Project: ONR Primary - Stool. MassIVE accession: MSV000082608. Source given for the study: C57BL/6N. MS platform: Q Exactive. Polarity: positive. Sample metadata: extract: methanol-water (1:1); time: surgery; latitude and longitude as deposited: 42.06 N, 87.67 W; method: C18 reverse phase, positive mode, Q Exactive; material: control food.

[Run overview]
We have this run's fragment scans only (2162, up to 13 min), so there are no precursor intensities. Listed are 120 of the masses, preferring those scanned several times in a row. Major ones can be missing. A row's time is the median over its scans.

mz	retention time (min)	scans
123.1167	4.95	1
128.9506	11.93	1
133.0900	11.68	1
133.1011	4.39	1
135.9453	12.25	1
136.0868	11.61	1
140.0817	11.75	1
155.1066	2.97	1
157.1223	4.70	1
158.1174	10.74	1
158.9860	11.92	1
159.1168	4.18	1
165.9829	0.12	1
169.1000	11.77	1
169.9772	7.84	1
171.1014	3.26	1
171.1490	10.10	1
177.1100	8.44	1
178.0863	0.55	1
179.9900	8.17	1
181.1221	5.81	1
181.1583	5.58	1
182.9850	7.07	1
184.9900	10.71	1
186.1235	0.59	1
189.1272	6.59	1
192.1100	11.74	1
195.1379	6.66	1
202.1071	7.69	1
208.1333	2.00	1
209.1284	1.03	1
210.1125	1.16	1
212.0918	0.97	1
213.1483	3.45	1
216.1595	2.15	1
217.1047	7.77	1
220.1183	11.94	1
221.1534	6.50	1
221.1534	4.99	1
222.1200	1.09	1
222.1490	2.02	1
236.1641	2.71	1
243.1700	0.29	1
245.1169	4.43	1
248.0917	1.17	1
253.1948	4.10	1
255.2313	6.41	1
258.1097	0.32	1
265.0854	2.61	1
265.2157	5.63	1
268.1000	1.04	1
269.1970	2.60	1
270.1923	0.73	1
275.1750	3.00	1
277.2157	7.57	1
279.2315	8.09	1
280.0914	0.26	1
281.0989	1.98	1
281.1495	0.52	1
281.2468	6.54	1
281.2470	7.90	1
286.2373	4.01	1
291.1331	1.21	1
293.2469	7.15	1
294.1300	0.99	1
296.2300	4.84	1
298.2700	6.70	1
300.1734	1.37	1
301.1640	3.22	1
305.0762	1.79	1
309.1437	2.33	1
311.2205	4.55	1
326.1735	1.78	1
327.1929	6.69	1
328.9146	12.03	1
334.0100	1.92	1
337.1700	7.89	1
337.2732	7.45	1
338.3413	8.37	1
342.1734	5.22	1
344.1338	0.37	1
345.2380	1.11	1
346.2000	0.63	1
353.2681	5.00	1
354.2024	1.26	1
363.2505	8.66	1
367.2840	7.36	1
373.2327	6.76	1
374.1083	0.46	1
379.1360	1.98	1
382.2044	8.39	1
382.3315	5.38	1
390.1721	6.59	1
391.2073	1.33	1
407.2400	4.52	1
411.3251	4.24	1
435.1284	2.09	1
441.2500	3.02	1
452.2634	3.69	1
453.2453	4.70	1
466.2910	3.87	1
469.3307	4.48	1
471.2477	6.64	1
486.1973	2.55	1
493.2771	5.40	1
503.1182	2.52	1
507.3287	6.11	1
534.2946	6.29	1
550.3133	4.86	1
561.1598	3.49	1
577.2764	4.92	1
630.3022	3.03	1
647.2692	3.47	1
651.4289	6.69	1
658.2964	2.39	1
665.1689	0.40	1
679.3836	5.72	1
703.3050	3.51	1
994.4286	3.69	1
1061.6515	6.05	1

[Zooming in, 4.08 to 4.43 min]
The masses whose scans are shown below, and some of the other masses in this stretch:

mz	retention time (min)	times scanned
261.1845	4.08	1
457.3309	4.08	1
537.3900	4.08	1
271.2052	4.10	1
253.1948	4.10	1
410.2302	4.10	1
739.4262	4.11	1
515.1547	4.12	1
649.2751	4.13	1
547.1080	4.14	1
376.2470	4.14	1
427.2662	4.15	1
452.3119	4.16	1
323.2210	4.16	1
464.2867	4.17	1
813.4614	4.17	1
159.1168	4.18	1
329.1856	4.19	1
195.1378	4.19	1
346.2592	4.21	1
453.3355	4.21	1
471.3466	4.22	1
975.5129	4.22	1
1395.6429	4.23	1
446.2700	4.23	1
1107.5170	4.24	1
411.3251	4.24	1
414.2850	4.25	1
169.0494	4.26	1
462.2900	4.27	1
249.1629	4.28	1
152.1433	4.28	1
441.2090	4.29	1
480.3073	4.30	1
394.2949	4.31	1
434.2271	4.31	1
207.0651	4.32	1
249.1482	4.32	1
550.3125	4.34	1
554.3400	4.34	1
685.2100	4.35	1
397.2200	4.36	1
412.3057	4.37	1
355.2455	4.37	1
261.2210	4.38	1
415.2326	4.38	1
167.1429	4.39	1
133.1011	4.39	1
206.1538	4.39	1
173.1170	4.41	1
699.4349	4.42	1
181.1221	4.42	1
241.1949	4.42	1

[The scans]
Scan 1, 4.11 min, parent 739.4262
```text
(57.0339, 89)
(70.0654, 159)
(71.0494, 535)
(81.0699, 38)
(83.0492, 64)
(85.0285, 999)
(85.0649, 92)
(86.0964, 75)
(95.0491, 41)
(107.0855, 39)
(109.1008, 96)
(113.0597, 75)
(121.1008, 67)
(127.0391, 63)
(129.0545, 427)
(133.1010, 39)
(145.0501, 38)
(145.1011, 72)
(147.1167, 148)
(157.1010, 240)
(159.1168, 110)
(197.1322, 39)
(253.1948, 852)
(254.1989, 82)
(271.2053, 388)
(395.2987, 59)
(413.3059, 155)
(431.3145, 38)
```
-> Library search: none. No formula scored well. Small ions: 159.1168 C12H15+, 157.1010 C12H13+, 147.1167 C11H15+, 145.1011 C11H13+, 129.0545 C6H9O3+, 127.0391 C6H7O3+, 121.1008 C9H13+, 113.0597 C6H9O2+, 109.1008 C8H13+, 86.0964 C5H12N+, 85.0649 C5H9O+, 85.0285 C4H5O2+, 83.0492 C5H7O+, 71.0494 C4H7O+, 70.0654 C4H8N+, 57.0339 C3H5O+.

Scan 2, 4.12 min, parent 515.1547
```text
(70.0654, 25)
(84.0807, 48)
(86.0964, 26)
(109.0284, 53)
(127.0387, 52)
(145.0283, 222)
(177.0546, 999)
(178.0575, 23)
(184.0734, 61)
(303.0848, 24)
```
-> Best ion formula, uncertain: C26H27O11+. Class: Cinnamic acids and derivatives.
Assigned peaks:
- 177.0546 C10H9O3+
- 145.0283 C9H5O2+
- 127.0387 C6H7O3+
- 109.0284 C6H5O2+

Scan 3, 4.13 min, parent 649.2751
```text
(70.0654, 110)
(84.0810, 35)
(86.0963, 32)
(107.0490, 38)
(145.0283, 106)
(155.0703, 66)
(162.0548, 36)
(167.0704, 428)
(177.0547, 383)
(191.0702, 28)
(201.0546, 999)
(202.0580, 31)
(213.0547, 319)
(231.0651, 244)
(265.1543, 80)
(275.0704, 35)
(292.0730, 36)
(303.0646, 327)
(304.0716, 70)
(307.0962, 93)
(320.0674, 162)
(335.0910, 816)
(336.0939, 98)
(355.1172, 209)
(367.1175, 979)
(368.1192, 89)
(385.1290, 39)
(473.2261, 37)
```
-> Ion C35H41N2O10+, likely [M+H]+ of C35H40N2O10; structure open.
Possible structures for C35H40N2O10 [M+H]+ (probability):
- COc1cc(C=CC(=O)NCCCCNC(=O)C=Cc2cc(OC)c3c(c2)C(CO)C(c2cc(OC)c(O)c(OC)c2)O3)ccc1O (in silico) 10%
- none of these 90%
Assigned peaks:
- 367.1175 C21H19O6+
- 355.1172 C20H19O6+
- 335.0910 C20H15O5+
- 320.0674 C19H12O5+•
- 307.0962 C19H15O4+
- 303.0646 C19H11O4+
- 265.1543 C14H21N2O3+
- 231.0651 C13H11O4+
- 213.0547 C13H9O3+
- 201.0546 C12H9O3+
- 177.0547 C10H9O3+
- 167.0704 C9H11O3+
- 155.0703 C8H11O3+
- 145.0283 C9H5O2+
- 70.0654 C4H8N+

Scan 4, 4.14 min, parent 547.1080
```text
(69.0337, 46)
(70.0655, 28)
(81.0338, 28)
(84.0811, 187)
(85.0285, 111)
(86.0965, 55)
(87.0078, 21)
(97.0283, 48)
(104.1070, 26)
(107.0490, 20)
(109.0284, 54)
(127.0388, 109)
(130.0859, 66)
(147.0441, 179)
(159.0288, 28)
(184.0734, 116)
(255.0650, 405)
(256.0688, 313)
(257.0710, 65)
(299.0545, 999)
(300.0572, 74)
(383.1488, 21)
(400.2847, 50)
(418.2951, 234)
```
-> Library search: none. No formula scored well. Small ions: 130.0859 C6H12NO2+, 127.0388 C6H7O3+, 109.0284 C6H5O2+, 86.0965 C5H12N+, 85.0285 C4H5O2+, 84.0811 C5H10N+.

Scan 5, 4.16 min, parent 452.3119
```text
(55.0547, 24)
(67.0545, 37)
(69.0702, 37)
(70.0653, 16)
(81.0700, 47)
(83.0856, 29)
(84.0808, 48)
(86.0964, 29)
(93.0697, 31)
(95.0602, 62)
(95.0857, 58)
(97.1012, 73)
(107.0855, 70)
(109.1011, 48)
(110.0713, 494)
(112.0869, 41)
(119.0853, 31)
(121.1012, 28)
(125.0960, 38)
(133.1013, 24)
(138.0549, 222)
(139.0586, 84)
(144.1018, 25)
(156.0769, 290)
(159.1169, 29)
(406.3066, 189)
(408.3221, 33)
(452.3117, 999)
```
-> Ion C24H42N3O5+, likely [M+H]+ of C24H41N3O5; structure open. A better scan would help confirm this.
Possible structures for C24H41N3O5 [M+H]+ (probability):
- O=C(O)CCCCCCCCCCCCCCCCC(=O)NC(Cc1cnc[nH]1)C(=O)O (in silico) 10%
- O=C(CCCCCCCC1OC1CCCCCCCCO)NC(Cc1cnc[nH]1)C(=O)O (in silico) 3%
- none of these 87%
Assigned peaks:
- 452.3117 C24H42N3O5+ (precursor)
- 408.3221 C23H42N3O3+ (loss of CO2)
- 406.3066 C23H40N3O3+ (loss of CH2O2)
- 159.1169 C12H15+
- 156.0769 C6H10N3O2+
- 144.1018 C7H14NO2+
- 138.0549 C7H8NO2+
- 133.1013 C10H13+
- 125.0960 C8H13O+
- 121.1012 C9H13+
- 119.0853 C9H11+
- 112.0869 C5H10N3+
- 110.0713 C5H8N3+
- 109.1011 C8H13+
- 107.0855 C8H11+
- 97.1012 C7H13+
- 95.0857 C7H11+
- 95.0602 C5H7N2+
- 93.0697 C7H9+
- 86.0964 C5H12N+
- 84.0808 C5H10N+
- 83.0856 C6H11+
- 81.0700 C6H9+
- 69.0702 C5H9+
- 67.0545 C5H7+
- 55.0547 C4H7+

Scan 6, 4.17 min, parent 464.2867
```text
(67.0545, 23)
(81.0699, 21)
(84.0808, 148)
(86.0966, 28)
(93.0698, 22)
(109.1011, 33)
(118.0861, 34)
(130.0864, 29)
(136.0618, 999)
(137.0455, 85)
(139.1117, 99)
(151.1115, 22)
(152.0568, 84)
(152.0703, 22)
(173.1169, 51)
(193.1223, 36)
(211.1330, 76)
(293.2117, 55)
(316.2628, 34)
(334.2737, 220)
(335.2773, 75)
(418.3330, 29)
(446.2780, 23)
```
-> Best ion formula, uncertain: C23H38N5O5+.
Assigned peaks:
- 334.2737 C21H36NO2+
- 293.2117 C18H29O3+
- 211.1330 C12H19O3+
- 173.1169 C9H17O3+
- 152.0568 C5H6N5O+
- 139.1117 C9H15O+
- 137.0455 C5H5N4O+
- 136.0618 C5H6N5+
- 84.0808 C5H10N+

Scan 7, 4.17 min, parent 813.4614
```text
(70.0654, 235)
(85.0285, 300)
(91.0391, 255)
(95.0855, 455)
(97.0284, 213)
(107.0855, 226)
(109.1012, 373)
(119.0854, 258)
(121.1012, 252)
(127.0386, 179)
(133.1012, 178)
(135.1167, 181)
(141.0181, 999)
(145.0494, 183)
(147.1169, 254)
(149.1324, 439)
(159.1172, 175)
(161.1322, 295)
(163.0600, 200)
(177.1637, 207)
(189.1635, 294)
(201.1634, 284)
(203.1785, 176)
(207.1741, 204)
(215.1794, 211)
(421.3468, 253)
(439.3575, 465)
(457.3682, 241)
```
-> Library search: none. No formula scored well. Small ions: 161.1322 C12H17+, 159.1172 C12H15+, 149.1324 C11H17+, 147.1169 C11H15+, 141.0181 C6H5O4+, 135.1167 C10H15+, 133.1012 C10H13+, 127.0386 C6H7O3+, 121.1012 C9H13+, 119.0854 C9H11+, 109.1012 C8H13+, 107.0855 C8H11+, 97.0284 C5H5O2+, 95.0855 C7H11+, 91.0391 C3H7O3+, 85.0285 C4H5O2+, 70.0654 C4H8N+.

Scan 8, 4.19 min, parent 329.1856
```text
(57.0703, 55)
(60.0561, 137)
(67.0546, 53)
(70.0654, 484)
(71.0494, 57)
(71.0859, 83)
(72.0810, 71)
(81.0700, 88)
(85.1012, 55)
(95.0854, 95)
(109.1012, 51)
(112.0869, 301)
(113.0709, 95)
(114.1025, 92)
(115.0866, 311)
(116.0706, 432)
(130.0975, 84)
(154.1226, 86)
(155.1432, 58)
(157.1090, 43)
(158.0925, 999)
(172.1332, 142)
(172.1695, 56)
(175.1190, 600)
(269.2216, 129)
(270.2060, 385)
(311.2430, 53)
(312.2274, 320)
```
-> Best ion formula, uncertain: C19H25N2O3+.

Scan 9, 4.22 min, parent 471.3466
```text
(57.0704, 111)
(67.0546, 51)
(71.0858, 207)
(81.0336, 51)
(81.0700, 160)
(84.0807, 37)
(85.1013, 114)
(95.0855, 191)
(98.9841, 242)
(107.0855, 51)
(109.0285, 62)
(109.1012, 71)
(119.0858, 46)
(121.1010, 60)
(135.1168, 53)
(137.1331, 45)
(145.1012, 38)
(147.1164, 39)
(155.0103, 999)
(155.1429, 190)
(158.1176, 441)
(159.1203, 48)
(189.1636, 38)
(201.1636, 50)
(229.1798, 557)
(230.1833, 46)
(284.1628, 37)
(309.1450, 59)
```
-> Best ion formula, uncertain: C30H47O4+. A better scan would help confirm this. Much of the strong signal is not assigned to this ion.

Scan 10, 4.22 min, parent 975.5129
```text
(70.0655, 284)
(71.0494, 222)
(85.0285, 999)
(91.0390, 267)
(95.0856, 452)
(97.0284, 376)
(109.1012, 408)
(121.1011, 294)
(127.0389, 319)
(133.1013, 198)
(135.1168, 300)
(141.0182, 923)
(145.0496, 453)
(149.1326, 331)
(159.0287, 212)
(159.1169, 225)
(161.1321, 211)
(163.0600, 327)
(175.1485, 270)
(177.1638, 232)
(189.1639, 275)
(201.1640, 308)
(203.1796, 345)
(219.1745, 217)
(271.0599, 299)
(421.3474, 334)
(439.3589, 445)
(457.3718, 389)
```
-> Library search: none. No formula scored well. Small ions: 163.0600 C6H11O5+, 161.1321 C12H17+, 159.1169 C12H15+, 159.0287 C6H7O5+, 149.1326 C11H17+, 145.0496 C6H9O4+, 141.0182 C6H5O4+, 135.1168 C10H15+, 133.1013 C10H13+, 127.0389 C6H7O3+, 121.1011 C9H13+, 109.1012 C8H13+, 97.0284 C5H5O2+, 95.0856 C7H11+, 91.0390 C3H7O3+, 85.0285 C4H5O2+, 71.0494 C4H7O+, 70.0655 C4H8N+.

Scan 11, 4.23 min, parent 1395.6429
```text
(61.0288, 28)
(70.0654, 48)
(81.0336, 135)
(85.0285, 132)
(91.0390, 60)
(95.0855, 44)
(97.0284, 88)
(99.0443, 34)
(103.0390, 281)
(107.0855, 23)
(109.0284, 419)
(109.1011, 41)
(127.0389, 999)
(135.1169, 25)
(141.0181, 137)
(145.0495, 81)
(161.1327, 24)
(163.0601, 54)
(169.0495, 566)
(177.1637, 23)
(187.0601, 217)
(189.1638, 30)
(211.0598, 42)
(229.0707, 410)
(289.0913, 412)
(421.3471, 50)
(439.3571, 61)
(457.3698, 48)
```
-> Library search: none. No formula scored well. Small ions: 169.0495 C8H9O4+, 163.0601 C6H11O5+, 145.0495 C6H9O4+, 141.0181 C6H5O4+, 127.0389 C6H7O3+, 109.0284 C6H5O2+, 103.0390 C4H7O3+, 97.0284 C5H5O2+, 91.0390 C3H7O3+, 85.0285 C4H5O2+, 81.0336 C5H5O+.

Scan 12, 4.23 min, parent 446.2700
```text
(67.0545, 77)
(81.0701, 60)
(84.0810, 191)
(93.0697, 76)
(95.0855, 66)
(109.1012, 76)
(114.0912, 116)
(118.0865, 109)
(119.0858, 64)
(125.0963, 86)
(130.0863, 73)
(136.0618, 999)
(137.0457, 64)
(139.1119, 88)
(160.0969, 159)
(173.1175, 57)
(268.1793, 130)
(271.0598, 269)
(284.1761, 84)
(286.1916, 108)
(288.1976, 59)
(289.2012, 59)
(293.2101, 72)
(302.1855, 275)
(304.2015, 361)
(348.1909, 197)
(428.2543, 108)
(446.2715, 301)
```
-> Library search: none. No formula scored well. Small ions: 173.1175 C9H17O3+, 160.0969 C7H14NO3+, 139.1119 C9H15O+, 137.0457 C5H5N4O+, 136.0618 C5H6N5+, 130.0863 C6H12NO2+, 125.0963 C8H13O+, 119.0858 C9H11+, 118.0865 C5H12NO2+, 114.0912 C6H12NO+, 109.1012 C8H13+, 95.0855 C7H11+, 93.0697 C7H9+, 84.0810 C5H10N+, 81.0701 C6H9+, 67.0545 C5H7+.

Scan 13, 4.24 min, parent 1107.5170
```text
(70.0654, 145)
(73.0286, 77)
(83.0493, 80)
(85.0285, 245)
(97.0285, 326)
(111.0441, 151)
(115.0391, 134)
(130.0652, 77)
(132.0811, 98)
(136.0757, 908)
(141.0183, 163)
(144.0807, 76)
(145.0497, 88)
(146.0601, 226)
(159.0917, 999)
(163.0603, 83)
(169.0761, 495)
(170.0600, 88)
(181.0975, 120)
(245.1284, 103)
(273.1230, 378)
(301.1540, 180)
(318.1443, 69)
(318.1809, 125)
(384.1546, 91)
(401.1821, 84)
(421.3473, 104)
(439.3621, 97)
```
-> Best ion formula, uncertain: C56H71N10O14+.
Assigned peaks:
- 439.3621 C20H43N10O+
- 421.3473 C30H45O+
- 384.1546 C20H22N3O5+
- 318.1809 C17H24N3O3+
- 318.1443 C16H20N3O4+
- 301.1540 C17H21N2O3+
- 273.1230 C15H17N2O3+
- 245.1284 C14H17N2O2+
- 181.0975 C9H13N2O2+
- 170.0600 C11H8NO+
- 169.0761 C11H9N2+
- 163.0603 C6H11O5+
- 159.0917 C10H11N2+
- 146.0601 C9H8NO+
- 145.0497 C6H9O4+
- 144.0807 C10H10N+
- 141.0183 C6H5O4+
- 136.0757 C8H10NO+
- 132.0811 C9H10N+
- 130.0652 C9H8N+
- 115.0391 C5H7O3+
- 111.0441 C6H7O2+
- 97.0285 C5H5O2+
- 85.0285 C4H5O2+
- 83.0493 C5H7O+
- 73.0286 C3H5O2+
- 70.0654 C4H8N+

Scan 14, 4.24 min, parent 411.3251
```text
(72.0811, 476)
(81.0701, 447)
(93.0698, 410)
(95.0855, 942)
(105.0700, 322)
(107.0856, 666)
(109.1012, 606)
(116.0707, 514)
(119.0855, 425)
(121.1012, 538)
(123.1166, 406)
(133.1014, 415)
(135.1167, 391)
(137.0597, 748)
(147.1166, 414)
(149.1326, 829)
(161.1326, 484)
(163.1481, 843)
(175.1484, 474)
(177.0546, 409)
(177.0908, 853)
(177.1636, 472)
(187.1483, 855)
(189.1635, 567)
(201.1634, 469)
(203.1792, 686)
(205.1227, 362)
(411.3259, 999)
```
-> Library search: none. No formula scored well. Small ions: 163.1481 C12H19+, 161.1326 C12H17+, 149.1326 C11H17+, 147.1166 C11H15+, 135.1167 C10H15+, 133.1014 C10H13+, 123.1166 C9H15+, 121.1012 C9H13+, 119.0855 C9H11+, 116.0707 C5H10NO2+, 109.1012 C8H13+, 107.0856 C8H11+, 105.0700 C8H9+, 95.0855 C7H11+, 93.0698 C7H9+, 81.0701 C6H9+, 72.0811 C4H10N+.

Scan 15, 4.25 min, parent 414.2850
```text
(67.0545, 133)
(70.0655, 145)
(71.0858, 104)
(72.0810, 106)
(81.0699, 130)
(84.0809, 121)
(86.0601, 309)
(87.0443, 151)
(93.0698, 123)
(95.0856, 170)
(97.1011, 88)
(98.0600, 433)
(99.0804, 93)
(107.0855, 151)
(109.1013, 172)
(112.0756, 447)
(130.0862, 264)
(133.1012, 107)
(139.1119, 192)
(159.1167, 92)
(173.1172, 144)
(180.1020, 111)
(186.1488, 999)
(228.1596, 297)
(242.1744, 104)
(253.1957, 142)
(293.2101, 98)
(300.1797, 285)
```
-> Best ion formula, uncertain: C22H40NO6+.
Assigned peaks:
- 300.1797 C15H26NO5+
- 293.2101 C18H29O3+
- 253.1957 C19H25+
- 242.1744 C13H24NO3+
- 228.1596 C12H22NO3+
- 186.1488 C10H20NO2+
- 180.1020 C10H14NO2+
- 173.1172 C9H17O3+
- 159.1167 C12H15+
- 139.1119 C9H15O+
- 133.1012 C10H13+
- 130.0862 C6H12NO2+
- 112.0756 C6H10NO+
- 109.1013 C8H13+
- 107.0855 C8H11+
- 99.0804 C6H11O+
- 98.0600 C5H8NO+
- 97.1011 C7H13+
- 95.0856 C7H11+
- 93.0698 C7H9+
- 87.0443 C4H7O2+
- 86.0601 C4H8NO+
- 84.0809 C5H10N+
- 81.0699 C6H9+
- 72.0810 C4H10N+
- 71.0858 C5H11+
- 70.0655 C4H8N+
- 67.0545 C5H7+

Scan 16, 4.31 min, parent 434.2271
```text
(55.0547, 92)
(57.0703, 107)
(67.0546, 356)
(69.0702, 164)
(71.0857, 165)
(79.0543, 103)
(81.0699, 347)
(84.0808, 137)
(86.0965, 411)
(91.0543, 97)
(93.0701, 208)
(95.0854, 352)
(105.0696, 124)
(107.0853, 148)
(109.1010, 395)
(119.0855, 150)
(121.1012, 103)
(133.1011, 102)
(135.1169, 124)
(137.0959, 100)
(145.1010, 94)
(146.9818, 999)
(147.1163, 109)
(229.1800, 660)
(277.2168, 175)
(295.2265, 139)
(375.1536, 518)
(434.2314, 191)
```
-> Probably LPC 10:0, C18H38NO7P, as [M+Na]+.
Assigned peaks:
- 434.2314 C18H38NNaO7P+ (precursor)
- 375.1536 C15H29NaO7P+ (loss of C3H9N)
- 229.1800 C13H25O3+
- 147.1163 C11H15+
- 146.9818 C2H5NaO4P+
- 145.1010 C11H13+
- 137.0959 C9H13O+
- 135.1169 C10H15+
- 133.1011 C10H13+
- 121.1012 C9H13+
- 119.0855 C9H11+
- 109.1010 C8H13+
- 107.0853 C8H11+
- 105.0696 C8H9+
- 95.0854 C7H11+
- 93.0701 C7H9+
- 91.0543 C7H7+
- 86.0965 C5H12N+
- 84.0808 C5H10N+
- 81.0699 C6H9+
- 79.0543 C6H7+
- 71.0857 C5H11+
- 69.0702 C5H9+
- 67.0546 C5H7+
- 57.0703 C4H9+
- 55.0547 C4H7+

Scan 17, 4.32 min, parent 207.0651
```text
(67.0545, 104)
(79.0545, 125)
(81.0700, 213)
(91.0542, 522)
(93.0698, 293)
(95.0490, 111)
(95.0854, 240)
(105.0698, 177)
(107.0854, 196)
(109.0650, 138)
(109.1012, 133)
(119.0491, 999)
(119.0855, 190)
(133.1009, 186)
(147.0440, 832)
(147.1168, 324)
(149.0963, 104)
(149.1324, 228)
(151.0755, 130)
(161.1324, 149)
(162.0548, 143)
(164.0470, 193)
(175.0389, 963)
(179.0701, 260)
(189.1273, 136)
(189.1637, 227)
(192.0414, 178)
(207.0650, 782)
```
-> [M+H-H2O]+ of C11H12O5; probably Sinapic acid, COc1cc(C=CC(=O)O)cc(OC)c1O or a near isomer.
Possible structures for C11H12O5 [M+H-H2O]+ (probability):
- Sinapic acid, COc1cc(C=CC(=O)O)cc(OC)c1O 48%
- 3-(4-hydroxy-2,5-dimethoxyphenyl)prop-2-enoic acid, COc1cc(C=CC(=O)O)c(OC)cc1O 13%
- 3-(3,4-dihydroxy-5-methoxyphenyl)-2-methylprop-2-enoic acid, COc1cc(C=C(C)C(=O)O)cc(O)c1O 7%
- 3-(3-hydroxy-4,5-dimethoxyphenyl)prop-2-enoic acid, COc1cc(C=CC(=O)O)cc(O)c1OC 3%
- none of these 29%
Assigned peaks:
- 207.0650 C11H11O4+ (precursor)
- 192.0414 C10H8O4+•
- 179.0701 C10H11O3+ (loss of CO)
- 175.0389 C10H7O3+ (loss of CH4O)
- 164.0470 C9H8O3+•
- 151.0755 C9H11O2+ (loss of C2O2)
- 147.0440 C9H7O2+ (loss of C2H4O2)
- 119.0855 C9H11+ (loss of C2O4)
- 119.0491 C8H7O+ (loss of C3H4O3)
- 109.0650 C7H9O+ (loss of C4H2O3)
- 107.0854 C8H11+ (loss of C3O4)
- 105.0698 C8H9+
- 95.0490 C6H7O+
- 93.0698 C7H9+
- 91.0542 C7H7+
- 79.0545 C6H7+
- 67.0545 C5H7+

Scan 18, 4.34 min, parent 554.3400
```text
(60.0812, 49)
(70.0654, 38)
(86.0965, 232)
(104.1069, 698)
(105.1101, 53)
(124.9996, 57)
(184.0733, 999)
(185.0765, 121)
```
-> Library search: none. No formula scored well. Small ions: 104.1069 C5H14NO+, 86.0965 C5H12N+.

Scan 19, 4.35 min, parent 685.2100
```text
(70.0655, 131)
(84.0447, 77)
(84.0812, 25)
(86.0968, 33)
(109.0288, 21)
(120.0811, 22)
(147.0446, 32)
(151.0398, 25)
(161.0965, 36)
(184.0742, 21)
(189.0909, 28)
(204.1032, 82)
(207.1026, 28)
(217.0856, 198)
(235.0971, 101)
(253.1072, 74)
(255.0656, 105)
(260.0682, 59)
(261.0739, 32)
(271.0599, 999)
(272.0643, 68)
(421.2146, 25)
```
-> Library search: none. No formula scored well. Small ions: 84.0447 C4H6NO+, 70.0655 C4H8N+.

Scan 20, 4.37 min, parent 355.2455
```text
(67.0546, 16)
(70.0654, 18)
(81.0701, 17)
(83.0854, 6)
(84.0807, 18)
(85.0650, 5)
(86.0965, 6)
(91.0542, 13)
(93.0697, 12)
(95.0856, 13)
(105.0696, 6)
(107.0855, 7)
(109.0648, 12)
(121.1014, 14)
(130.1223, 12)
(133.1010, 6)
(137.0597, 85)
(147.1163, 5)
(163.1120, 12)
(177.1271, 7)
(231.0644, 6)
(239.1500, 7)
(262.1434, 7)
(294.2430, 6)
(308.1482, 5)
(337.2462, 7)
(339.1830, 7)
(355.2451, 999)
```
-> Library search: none. No formula scored well. Small ions: 147.1163 C11H15+, 133.1010 C10H13+, 130.1223 C7H16NO+, 121.1014 C9H13+, 109.0648 C7H9O+, 107.0855 C8H11+, 105.0696 C8H9+, 95.0856 C7H11+, 93.0697 C7H9+, 91.0542 C7H7+, 86.0965 C5H12N+, 85.0650 C5H9O+, 84.0807 C5H10N+, 83.0854 C6H11+, 81.0701 C6H9+, 70.0654 C4H8N+, 67.0546 C5H7+.

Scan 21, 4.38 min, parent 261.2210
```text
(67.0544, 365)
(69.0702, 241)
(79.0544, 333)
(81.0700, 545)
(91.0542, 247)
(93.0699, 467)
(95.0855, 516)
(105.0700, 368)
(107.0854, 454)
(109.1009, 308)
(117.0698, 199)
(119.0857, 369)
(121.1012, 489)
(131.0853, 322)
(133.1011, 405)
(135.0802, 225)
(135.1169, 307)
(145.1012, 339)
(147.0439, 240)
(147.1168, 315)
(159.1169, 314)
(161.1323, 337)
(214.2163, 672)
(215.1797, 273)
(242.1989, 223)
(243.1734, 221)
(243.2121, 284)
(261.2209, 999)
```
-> Composition C18H29O+; not identified further.
Assigned peaks:
- 261.2209 C18H29O+ (precursor)
- 215.1797 C16H23+ (loss of C2H6O)
- 161.1323 C12H17+
- 159.1169 C12H15+
- 147.1168 C11H15+
- 145.1012 C11H13+
- 135.1169 C10H15+
- 135.0802 C9H11O+
- 133.1011 C10H13+
- 131.0853 C10H11+
- 121.1012 C9H13+
- 119.0857 C9H11+
- 117.0698 C9H9+
- 109.1009 C8H13+
- 107.0854 C8H11+
- 105.0700 C8H9+
- 95.0855 C7H11+
- 93.0699 C7H9+
- 91.0542 C7H7+
- 81.0700 C6H9+
- 79.0544 C6H7+
- 69.0702 C5H9+
- 67.0544 C5H7+

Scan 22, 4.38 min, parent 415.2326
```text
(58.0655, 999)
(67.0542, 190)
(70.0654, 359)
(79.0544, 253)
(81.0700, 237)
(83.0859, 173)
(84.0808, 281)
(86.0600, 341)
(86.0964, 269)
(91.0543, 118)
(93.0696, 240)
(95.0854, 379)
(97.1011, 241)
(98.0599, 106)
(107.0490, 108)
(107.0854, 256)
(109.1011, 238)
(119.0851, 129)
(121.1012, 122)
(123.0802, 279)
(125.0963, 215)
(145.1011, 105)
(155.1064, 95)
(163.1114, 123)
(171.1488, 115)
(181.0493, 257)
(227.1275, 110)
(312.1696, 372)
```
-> [M+H]+ of C22H30N4O4; a weak lead is Tentoxin, CC(C)CC1NC(=O)C(C)N(C)C(=O)CNC(=O)C(=Cc2ccccc2)N(C)C1=O or something close to it.
Assigned peaks:
- 312.1696 C18H22N3O2+
- 227.1275 C12H19O4+
- 181.0493 C9H9O4+
- 171.1488 C9H19N2O+
- 163.1114 C11H15O+
- 155.1064 C9H15O2+
- 145.1011 C11H13+
- 125.0963 C8H13O+
- 123.0802 C8H11O+
- 121.1012 C9H13+
- 119.0851 C9H11+
- 109.1011 C8H13+
- 107.0854 C8H11+
- 107.0490 C7H7O+
- 98.0599 C5H8NO+
- 97.1011 C7H13+
- 95.0854 C7H11+
- 93.0696 C7H9+
- 91.0543 C7H7+
- 86.0964 C5H12N+
- 86.0600 C4H8NO+
- 84.0808 C5H10N+
- 83.0859 C6H11+
- 81.0700 C6H9+
- 79.0544 C6H7+
- 70.0654 C4H8N+
- 67.0542 C5H7+
- 58.0655 C3H8N+

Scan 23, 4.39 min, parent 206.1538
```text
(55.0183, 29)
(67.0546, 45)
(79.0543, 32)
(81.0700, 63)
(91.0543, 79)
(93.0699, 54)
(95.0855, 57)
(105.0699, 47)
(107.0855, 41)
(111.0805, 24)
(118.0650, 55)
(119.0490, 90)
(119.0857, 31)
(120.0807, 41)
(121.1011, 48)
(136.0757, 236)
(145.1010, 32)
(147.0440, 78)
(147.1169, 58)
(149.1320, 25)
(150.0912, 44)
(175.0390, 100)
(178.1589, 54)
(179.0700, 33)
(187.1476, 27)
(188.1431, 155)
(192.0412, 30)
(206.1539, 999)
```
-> Best ion formula, uncertain: C13H20NO+.
Assigned peaks:
- 206.1539 C13H20NO+ (precursor)
- 188.1431 C13H18N+ (loss of H2O)
- 178.1589 C12H20N+ (loss of CO)
- 150.0912 C9H12NO+ (loss of C4H8)
- 149.1320 C11H17+ (loss of C2H3NO)
- 147.1169 C11H15+ (loss of C2H5NO)
- 145.1010 C11H13+ (loss of C2H7NO)
- 136.0757 C8H10NO+ (loss of C5H10)
- 121.1011 C9H13+ (loss of C4H7NO)
- 120.0807 C8H10N+ (loss of C5H10O)
- 119.0857 C9H11+ (loss of C4H9NO)
- 119.0490 C8H7O+ (loss of C5H13N)
- 118.0650 C8H8N+ (loss of C5H12O)
- 111.0805 C7H11O+ (loss of C6H9N)
- 107.0855 C8H11+ (loss of C5H9NO)
- 105.0699 C8H9+
- 95.0855 C7H11+
- 93.0699 C7H9+
- 91.0543 C7H7+
- 81.0700 C6H9+
- 79.0543 C6H7+
- 67.0546 C5H7+
- 55.0183 C3H3O+

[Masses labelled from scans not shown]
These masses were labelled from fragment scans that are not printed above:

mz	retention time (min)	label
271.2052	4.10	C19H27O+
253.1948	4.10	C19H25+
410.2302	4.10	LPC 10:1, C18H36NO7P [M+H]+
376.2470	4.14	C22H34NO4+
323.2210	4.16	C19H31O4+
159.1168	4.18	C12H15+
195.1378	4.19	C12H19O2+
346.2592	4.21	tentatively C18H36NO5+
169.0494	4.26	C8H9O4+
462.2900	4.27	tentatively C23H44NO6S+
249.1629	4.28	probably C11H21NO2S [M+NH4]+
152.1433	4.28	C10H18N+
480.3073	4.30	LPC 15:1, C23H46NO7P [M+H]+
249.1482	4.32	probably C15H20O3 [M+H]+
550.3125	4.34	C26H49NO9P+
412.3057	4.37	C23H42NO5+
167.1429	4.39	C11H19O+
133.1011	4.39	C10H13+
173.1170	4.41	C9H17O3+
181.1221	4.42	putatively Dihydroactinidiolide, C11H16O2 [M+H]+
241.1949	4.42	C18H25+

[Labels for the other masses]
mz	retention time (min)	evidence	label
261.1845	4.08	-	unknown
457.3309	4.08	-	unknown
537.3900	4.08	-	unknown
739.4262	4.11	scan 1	unknown
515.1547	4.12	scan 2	tentatively C26H27O11+
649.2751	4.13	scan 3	probably C35H40N2O10 [M+H]+
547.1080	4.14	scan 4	unknown
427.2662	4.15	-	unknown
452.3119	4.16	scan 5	probably C24H41N3O5 [M+H]+
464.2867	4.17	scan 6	tentatively C23H38N5O5+
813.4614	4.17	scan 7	unknown
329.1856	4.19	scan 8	tentatively C19H25N2O3+
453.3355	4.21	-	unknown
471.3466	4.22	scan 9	tentatively C30H47O4+ (the spectrum may be mixed)
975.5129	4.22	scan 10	unknown
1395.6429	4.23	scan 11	unknown
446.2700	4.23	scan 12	unknown
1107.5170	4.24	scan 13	tentatively C56H71N10O14+
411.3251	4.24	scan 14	unknown
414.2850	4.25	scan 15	tentatively C22H40NO6+
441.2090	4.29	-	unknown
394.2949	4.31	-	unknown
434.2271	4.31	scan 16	likely LPC 10:0, C18H38NO7P [M+Na]+
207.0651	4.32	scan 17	likely Sinapic acid or an isomer, C11H12O5 [M+H-H2O]+
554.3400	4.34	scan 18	unknown
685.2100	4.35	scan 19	unknown
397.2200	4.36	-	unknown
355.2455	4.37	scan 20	unknown
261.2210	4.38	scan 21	C18H29O+
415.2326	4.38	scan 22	tentatively Tentoxin or an isomer, C22H30N4O4 [M+H]+
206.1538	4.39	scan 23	tentatively C13H20NO+
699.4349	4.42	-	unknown